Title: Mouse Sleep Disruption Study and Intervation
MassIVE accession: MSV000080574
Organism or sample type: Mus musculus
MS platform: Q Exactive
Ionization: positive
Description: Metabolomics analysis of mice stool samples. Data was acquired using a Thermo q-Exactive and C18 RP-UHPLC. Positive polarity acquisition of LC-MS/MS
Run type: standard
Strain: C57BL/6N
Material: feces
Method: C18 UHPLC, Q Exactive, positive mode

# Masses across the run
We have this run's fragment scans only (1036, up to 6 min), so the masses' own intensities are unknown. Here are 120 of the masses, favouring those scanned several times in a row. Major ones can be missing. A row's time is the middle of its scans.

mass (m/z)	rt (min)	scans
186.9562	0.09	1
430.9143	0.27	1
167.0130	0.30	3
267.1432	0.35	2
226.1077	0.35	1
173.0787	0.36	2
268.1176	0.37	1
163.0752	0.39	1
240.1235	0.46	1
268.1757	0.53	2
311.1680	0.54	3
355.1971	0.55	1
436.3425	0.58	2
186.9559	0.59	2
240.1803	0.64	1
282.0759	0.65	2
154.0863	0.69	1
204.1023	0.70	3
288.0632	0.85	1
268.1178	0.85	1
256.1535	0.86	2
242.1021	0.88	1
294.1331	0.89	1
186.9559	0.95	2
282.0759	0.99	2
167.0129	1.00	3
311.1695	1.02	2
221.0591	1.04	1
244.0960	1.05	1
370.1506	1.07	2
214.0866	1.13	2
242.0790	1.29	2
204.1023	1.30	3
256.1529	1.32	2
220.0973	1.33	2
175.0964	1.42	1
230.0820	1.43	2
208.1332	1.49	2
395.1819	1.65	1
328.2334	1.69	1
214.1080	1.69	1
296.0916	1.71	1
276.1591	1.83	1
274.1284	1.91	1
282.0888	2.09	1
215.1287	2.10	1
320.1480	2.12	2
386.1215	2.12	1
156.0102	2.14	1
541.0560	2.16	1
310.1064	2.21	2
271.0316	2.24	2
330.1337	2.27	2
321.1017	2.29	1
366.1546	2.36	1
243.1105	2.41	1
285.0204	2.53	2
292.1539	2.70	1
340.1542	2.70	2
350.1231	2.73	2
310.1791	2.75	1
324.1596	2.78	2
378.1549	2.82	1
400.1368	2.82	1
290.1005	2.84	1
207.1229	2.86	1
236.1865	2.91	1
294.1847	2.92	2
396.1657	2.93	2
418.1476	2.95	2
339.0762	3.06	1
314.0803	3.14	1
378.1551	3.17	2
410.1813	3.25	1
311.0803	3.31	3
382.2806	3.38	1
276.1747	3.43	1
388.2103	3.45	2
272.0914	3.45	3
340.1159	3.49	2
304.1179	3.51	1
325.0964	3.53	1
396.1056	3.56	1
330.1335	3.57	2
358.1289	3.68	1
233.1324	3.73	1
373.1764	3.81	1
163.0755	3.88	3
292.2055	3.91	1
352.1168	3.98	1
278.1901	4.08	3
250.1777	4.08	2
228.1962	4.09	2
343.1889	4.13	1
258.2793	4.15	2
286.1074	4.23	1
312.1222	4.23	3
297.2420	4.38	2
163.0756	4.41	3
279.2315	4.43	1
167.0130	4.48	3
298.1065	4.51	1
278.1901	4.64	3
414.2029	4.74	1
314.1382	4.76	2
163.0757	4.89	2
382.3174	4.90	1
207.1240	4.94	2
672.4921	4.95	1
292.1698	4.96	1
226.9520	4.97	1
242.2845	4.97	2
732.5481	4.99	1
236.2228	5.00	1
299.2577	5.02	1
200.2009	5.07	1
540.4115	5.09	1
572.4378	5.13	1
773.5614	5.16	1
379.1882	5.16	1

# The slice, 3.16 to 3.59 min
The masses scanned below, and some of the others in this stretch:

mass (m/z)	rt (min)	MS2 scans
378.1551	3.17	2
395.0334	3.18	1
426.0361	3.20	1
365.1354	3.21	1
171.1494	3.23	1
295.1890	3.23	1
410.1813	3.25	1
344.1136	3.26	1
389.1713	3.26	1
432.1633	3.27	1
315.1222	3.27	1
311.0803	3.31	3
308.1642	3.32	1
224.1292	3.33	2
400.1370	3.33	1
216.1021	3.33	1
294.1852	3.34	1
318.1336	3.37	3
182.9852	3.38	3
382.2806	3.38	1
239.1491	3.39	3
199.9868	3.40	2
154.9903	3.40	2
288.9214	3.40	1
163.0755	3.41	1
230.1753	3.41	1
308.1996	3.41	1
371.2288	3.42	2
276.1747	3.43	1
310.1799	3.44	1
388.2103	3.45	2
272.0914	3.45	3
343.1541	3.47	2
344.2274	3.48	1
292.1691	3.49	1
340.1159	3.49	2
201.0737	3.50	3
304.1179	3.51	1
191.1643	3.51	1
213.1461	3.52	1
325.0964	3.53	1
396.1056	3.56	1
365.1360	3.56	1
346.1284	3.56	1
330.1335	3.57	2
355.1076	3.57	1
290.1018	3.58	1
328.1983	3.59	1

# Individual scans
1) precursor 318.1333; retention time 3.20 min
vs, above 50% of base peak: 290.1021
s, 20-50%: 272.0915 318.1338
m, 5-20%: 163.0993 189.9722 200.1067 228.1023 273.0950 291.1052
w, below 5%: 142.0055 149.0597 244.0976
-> C17H20NO5+; most likely C17H19NO5 as [M+H]+. No structure assigned. Estimated probability 0.88.
Peaks:
  200.1067 C13H14NO+
  228.1023 C14H14NO2+
  272.0915 C15H14NO4+
  290.1021 C15H16NO5+
  318.1338 C17H20NO5+ precursor

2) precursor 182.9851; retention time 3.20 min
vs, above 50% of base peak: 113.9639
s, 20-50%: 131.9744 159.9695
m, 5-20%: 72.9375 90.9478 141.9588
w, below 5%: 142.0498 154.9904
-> Reads as inorganic or metal-containing ion. Estimated probability 0.80.

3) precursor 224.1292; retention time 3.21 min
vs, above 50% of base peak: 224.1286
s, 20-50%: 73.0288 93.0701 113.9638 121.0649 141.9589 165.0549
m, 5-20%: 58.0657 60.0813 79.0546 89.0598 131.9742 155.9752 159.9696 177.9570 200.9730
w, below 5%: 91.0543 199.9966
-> Tentative composition C12H18NO3+. Estimated probability 0.85.
Peaks:
  58.0657 C3H8N+
  60.0813 C3H10N+
  73.0288 C3H5O2+
  79.0546 C6H7+
  91.0543 C7H7+
  93.0701 C7H9+
  121.0649 C8H9O+
  165.0549 C9H9O3+
  224.1286 C12H18NO3+ precursor

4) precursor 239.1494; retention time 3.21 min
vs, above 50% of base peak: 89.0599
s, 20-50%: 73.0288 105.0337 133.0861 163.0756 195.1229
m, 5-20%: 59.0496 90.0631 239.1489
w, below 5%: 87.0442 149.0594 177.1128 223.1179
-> [M+H]+ of C10H22O6, probably pentaethylene glycol, OCCOCCOCCOCCOCCO. Estimated probability 0.71.
Ranked candidates for C10H22O6 [M+H]+:
  pentaethylene glycol, OCCOCCOCCOCCOCCO: 0.71
  none of these: 0.29
Peaks:
  59.0496 C3H7O+
  73.0288 C3H5O2+
  87.0442 C4H7O2+
  89.0599 C4H9O2+ (*CCOCCO)
  105.0337 C7H5O+
  133.0861 C6H13O3+ (*CCOCCOCCO)
  195.1229 C8H19O5+
  239.1489 C10H23O6+ precursor

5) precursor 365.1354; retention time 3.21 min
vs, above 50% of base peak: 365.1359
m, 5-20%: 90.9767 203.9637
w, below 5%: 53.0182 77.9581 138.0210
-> Tentative composition C20H22NaO5+. This ion alone may not settle the call.

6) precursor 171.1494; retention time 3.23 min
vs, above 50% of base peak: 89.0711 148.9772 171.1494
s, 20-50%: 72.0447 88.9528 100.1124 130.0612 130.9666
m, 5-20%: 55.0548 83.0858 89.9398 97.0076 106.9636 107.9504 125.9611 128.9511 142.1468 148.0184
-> C9H19N2O+; most likely C9H18N2O as [M+H]+. No structure assigned.

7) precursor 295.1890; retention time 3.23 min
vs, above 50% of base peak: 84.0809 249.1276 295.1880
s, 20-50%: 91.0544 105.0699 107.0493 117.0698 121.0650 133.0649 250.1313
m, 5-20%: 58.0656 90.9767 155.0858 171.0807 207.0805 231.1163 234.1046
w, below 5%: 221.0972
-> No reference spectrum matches. No confident formula. By mass alone: 117.0698 C9H9+, 105.0699 C8H9+, 91.0544 C7H7+, 84.0809 C5H10N+, 58.0656 C3H8N+. Possible markers: 91.0544 (benzyl or tropylium), 84.0809 (lysine or pipecolate immonium).

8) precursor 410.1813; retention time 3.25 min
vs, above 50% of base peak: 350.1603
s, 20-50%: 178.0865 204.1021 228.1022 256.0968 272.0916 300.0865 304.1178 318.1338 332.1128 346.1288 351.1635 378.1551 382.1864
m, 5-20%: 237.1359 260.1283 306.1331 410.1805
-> C20H28NO8+; most likely C20H27NO8 as [M+H]+. No structure assigned. Estimated probability 0.85.
Peaks:
  178.0865 C10H12NO2+
  204.1021 C12H14NO2+
  228.1022 C14H14NO2+
  237.1359 C13H19NO3+•
  260.1283 C15H18NO3+
  304.1178 C16H18NO5+
  306.1331 C16H20NO5+
  318.1338 C17H20NO5+
  332.1128 C17H18NO6+
  346.1288 C18H20NO6+
  350.1603 C18H24NO6+
  378.1551 C19H24NO7+
  382.1864 C19H28NO7+
  410.1805 C20H28NO8+ precursor

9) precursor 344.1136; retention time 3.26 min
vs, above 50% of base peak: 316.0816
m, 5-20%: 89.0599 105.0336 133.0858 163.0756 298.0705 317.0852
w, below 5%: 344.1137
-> C18H18NO6+; most likely C18H17NO6 as [M+H]+. No structure assigned. Estimated probability 0.77.
Peaks:
  89.0599 C4H9O2+
  105.0336 C7H5O+
  163.0756 C10H11O2+
  298.0705 C16H12NO5+
  316.0816 C16H14NO6+
  344.1137 C18H18NO6+ precursor

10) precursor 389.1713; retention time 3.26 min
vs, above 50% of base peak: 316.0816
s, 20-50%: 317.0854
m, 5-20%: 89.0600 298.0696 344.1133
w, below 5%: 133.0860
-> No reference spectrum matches. Ranked ion formulas (unconfirmed): C20H25N2O6+ 0.13. Precursor loses C2H7N to 344.1133. By mass alone: 89.0600 C4H9O2+.

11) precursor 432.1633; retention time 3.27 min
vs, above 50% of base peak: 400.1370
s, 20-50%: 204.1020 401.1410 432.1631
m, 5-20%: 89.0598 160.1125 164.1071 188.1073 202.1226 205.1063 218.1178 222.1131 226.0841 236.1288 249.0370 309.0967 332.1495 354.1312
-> Elutes with scan 8, and together they fit one molecule, C20H27NO8, as [M+H]+ there and [M+Na]+ here. The ion is then C20H27NNaO8+.
Peaks:
  89.0598 C4H9O2+
  160.1125 C11H14N+
  164.1071 C10H14NO+
  188.1073 C12H14NO+
  202.1226 C13H16NO+
  204.1020 C12H14NO2+
  218.1178 C13H16NO2+
  222.1131 C12H16NO3+
  226.0841 C12H13NNaO2+
  236.1288 C13H18NO3+
  249.0370 C10H10NaO6+
  332.1495 C18H22NO5+
  354.1312 C18H21NNaO5+
  400.1370 C19H23NNaO7+
  432.1631 C20H27NNaO8+ precursor

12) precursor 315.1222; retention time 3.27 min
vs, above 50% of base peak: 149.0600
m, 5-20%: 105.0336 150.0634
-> [M+H]+ of C18H18O5, probably Diethylene glycol dibenzoate, O=C(OCCOCCOC(=O)c1ccccc1)c1ccccc1. Estimated probability 0.84.
Ranked candidates for C18H18O5 [M+H]+:
  Diethylene glycol dibenzoate, O=C(OCCOCCOC(=O)c1ccccc1)c1ccccc1: 0.84
  none of these: 0.16
Peaks:
  105.0336 C7H5O+ benzoyl
  149.0600 C9H9O2+ (*CCOC(=O)c1ccccc1)

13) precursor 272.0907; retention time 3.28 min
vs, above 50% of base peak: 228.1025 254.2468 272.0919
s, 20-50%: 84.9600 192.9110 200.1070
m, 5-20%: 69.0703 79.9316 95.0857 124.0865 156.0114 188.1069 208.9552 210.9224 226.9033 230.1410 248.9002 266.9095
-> Tentative composition C15H14NO4+. A better scan would help confirm this.

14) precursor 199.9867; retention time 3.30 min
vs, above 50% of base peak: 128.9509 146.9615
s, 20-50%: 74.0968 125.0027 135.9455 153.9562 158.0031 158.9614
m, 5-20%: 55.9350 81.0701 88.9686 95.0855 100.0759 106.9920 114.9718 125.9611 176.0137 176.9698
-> Probably not a sample metabolite as such: iron adduct ion, FeC5H8N2O3+. Estimated probability 0.95.

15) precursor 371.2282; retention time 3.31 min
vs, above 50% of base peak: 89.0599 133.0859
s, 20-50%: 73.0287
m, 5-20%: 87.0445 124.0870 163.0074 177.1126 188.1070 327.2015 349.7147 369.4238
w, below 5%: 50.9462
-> Tentatively Octaethylene glycol, OCCOCCOCCOCCOCCOCCOCCOCCO (C16H34O9, [M+H]+). Estimated probability 0.65.
Ranked candidates for C16H34O9 [M+H]+:
  Octaethylene glycol, OCCOCCOCCOCCOCCOCCOCCOCCO: 0.65
  none of these: 0.35
Peaks:
  73.0287 C3H5O2+
  87.0445 C4H7O2+
  89.0599 C4H9O2+
  133.0859 C6H13O3+
  177.1126 C8H17O4+
  327.2015 C14H31O8+

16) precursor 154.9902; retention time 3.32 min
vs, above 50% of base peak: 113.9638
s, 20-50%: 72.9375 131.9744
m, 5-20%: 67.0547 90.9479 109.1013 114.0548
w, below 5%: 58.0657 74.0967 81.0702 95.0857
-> Reads as inorganic or metal-containing ion. Estimated probability 0.80.

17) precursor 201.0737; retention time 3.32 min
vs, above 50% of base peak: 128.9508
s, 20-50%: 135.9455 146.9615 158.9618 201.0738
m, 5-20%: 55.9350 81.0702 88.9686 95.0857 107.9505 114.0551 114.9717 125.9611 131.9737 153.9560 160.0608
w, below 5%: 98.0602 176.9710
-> Reads as inorganic or metal-containing ion. Estimated probability 0.80.

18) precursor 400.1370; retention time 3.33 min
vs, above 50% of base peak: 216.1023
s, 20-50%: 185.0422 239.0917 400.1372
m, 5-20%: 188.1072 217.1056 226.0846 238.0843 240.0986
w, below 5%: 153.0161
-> C19H23NNaO7+; most likely C19H23NO7 as [M+Na]+. No structure assigned. Estimated probability 0.85.
Peaks:
  153.0161 C5H6NaO4+
  185.0422 C6H10NaO5+
  188.1072 C12H14NO+
  216.1023 C13H14NO2+
  226.0846 C12H13NNaO2+
  238.0843 C13H13NNaO2+
  239.0917 C12H15O5+
  240.0986 C13H15NNaO2+
  400.1372 C19H23NNaO7+ precursor

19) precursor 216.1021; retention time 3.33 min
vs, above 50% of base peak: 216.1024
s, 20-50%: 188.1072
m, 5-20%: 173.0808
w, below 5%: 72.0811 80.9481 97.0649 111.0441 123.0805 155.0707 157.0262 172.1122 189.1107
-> Tentative composition C13H14NO2+. Estimated probability 0.53.
Peaks:
  111.0441 C6H7O2+
  123.0805 C8H11O+
  172.1122 C12H14N+
  188.1072 C12H14NO+
  216.1024 C13H14NO2+ precursor

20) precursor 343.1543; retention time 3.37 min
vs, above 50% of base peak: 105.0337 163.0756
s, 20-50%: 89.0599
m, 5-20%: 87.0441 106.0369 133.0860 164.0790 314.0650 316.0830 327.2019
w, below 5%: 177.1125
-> Tentatively Di(propylene glycol) dibenzoate, CC(COCC(C)OC(=O)c1ccccc1)OC(=O)c1ccccc1 (C20H22O5, [M+H]+). Estimated probability 0.58. Likely class: Benzene and substituted derivatives.
Ranked candidates for C20H22O5 [M+H]+:
  Di(propylene glycol) dibenzoate, CC(COCC(C)OC(=O)c1ccccc1)OC(=O)c1ccccc1: 0.58
  2-(2-benzoyloxypropoxy)propyl benzoate, CC(COC(=O)c1ccccc1)OCC(C)OC(=O)c1ccccc1: 0.11
  3-(3-benzoyloxypropoxy)propyl benzoate, O=C(OCCCOCCCOC(=O)c1ccccc1)c1ccccc1: 0.10
  2-(1-benzoyloxypropan-2-yloxy)propyl benzoate, CC(COC(=O)c1ccccc1)OC(C)COC(=O)c1ccccc1: 0.09
  none of these: 0.12
Peaks:
  87.0441 C4H7O2+
  105.0337 C7H5O+
  163.0756 C10H11O2+

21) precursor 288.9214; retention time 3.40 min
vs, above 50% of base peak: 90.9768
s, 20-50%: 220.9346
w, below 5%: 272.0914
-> Reads as inorganic or metal-containing ion. A better scan would help confirm this. Estimated probability 0.78.

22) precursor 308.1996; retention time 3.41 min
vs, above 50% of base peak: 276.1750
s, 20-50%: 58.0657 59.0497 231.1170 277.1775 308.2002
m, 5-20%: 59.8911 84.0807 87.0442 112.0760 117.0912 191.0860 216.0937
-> C21H26NO+; most likely C21H25NO as [M+H]+. No structure assigned. Estimated probability 0.70.
Ranked candidates for C21H25NO [M+H]+:
  COC1(CCCN(C)C)c2ccccc2C=Cc2ccccc21 (in silico): 0.14
  none of these: 0.86
Peaks:
  58.0657 C3H8N+
  59.0497 C3H7O+
  84.0807 C5H10N+
  112.0760 C6H10NO+
  191.0860 C15H11+
  231.1170 C18H15+
  276.1750 C20H22N+
  308.2002 C21H26NO+ precursor

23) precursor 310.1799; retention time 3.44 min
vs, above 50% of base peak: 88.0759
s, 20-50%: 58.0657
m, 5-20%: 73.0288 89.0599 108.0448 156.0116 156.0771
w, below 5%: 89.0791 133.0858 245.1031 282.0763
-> Tentative composition C20H24NO2+. Estimated probability 0.68.
Peaks:
  58.0657 C3H8N+
  73.0288 C3H5O2+
  88.0759 C4H10NO+
  108.0448 C6H6NO+

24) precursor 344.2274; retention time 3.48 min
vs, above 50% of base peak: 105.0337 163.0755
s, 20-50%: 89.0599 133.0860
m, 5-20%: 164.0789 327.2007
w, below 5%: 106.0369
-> [M+NH4]+ of C14H30O8, probably heptaethylene glycol, OCCOCCOCCOCCOCCOCCOCCO. Estimated probability 0.89. Likely class: Organooxygen compounds.
Ranked candidates for C14H30O8 [M+NH4]+:
  heptaethylene glycol, OCCOCCOCCOCCOCCOCCOCCO: 0.89
  none of these: 0.11
Peaks:
  89.0599 C4H9O2+ (*CCOCCO)
  105.0337 C7H5O+
  133.0860 C6H13O3+ (*CCOCCOCCO)
  163.0755 C10H11O2+
  327.2007 C14H31O8+

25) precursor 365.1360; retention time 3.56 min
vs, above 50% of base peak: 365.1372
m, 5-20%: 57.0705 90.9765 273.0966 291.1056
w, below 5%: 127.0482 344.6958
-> Composition C20H22NaO5+; not identified further. This ion alone may not settle the call.

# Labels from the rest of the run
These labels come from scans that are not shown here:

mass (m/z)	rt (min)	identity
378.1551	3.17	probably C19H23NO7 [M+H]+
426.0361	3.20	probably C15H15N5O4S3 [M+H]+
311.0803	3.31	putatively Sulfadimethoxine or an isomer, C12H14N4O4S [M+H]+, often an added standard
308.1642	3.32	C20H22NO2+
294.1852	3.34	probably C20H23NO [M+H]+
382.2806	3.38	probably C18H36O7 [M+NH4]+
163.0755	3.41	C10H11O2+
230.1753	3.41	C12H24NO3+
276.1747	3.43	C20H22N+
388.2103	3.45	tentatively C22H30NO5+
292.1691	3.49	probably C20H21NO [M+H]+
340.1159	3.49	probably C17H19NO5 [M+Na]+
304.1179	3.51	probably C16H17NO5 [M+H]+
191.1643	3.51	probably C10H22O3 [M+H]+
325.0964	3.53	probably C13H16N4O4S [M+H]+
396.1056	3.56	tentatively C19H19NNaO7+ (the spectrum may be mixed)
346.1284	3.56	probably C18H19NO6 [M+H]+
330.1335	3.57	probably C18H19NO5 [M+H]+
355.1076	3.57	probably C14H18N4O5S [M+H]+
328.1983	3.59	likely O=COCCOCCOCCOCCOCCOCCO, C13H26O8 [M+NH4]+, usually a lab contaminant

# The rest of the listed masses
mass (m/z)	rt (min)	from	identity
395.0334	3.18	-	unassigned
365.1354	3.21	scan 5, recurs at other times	tentatively C20H22NaO5+ (perhaps background, or a peak's tail)
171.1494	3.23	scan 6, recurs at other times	probably C9H18N2O [M+H]+ (perhaps background, or a peak's tail)
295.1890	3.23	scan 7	unassigned
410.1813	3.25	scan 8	probably C20H27NO8 [M+H]+
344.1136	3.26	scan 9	probably C18H17NO6 [M+H]+
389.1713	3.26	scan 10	unassigned
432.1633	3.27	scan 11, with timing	probably [M+Na]+ of the molecule that gives 410.1813 (C20H27NO8)
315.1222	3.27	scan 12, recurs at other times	likely Diethylene glycol dibenzoate, C18H18O5 [M+H]+, usually a lab contaminant (perhaps background, or a peak's tail)
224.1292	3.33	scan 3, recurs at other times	tentatively C12H18NO3+ (perhaps background, or a peak's tail)
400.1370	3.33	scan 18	probably C19H23NO7 [M+Na]+
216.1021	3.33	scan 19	tentatively C13H14NO2+
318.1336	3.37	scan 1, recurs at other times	probably C17H19NO5 [M+H]+ (perhaps background, or a peak's tail)
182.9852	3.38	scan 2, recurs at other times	probably an inorganic or metal-containing ion (perhaps background, or a peak's tail)
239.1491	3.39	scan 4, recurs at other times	likely pentaethylene glycol, C10H22O6 [M+H]+, usually a lab contaminant (perhaps background, or a peak's tail)
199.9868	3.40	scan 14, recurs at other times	probably an iron adduct ion (perhaps background, or a peak's tail)
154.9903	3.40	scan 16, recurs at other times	probably an inorganic or metal-containing ion (perhaps background, or a peak's tail)
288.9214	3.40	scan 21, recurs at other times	probably an inorganic or metal-containing ion (perhaps background, or a peak's tail)
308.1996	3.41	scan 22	probably C21H25NO [M+H]+
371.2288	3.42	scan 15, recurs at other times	tentatively Octaethylene glycol, C16H34O9 [M+H]+, usually a lab contaminant (perhaps background, or a peak's tail)
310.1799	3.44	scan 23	tentatively C20H24NO2+
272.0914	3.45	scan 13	tentatively C15H14NO4+
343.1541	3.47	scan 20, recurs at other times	tentatively Di(propylene glycol) dibenzoate, C20H22O5 [M+H]+, usually a lab contaminant (perhaps background, or a peak's tail)
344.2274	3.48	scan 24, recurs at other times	likely heptaethylene glycol, C14H30O8 [M+NH4]+, usually a lab contaminant (perhaps background, or a peak's tail)
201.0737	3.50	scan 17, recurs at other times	probably an inorganic or metal-containing ion (perhaps background, or a peak's tail)
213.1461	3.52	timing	probably [M+Na]+ of the molecule that gives 191.1643 (C10H22O3)
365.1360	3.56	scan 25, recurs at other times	probably C20H22NaO5+ (perhaps background, or a peak's tail)
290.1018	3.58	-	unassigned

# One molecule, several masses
- At 3.25 min, 2 masses probably come from one molecule, C20H27NO8: 410.1813 [M+H]+ and 432.1633 [M+Na]+.
- At 3.51 min, 2 masses probably come from one molecule, C10H22O3: 191.1643 [M+H]+ and 213.1461 [M+Na]+.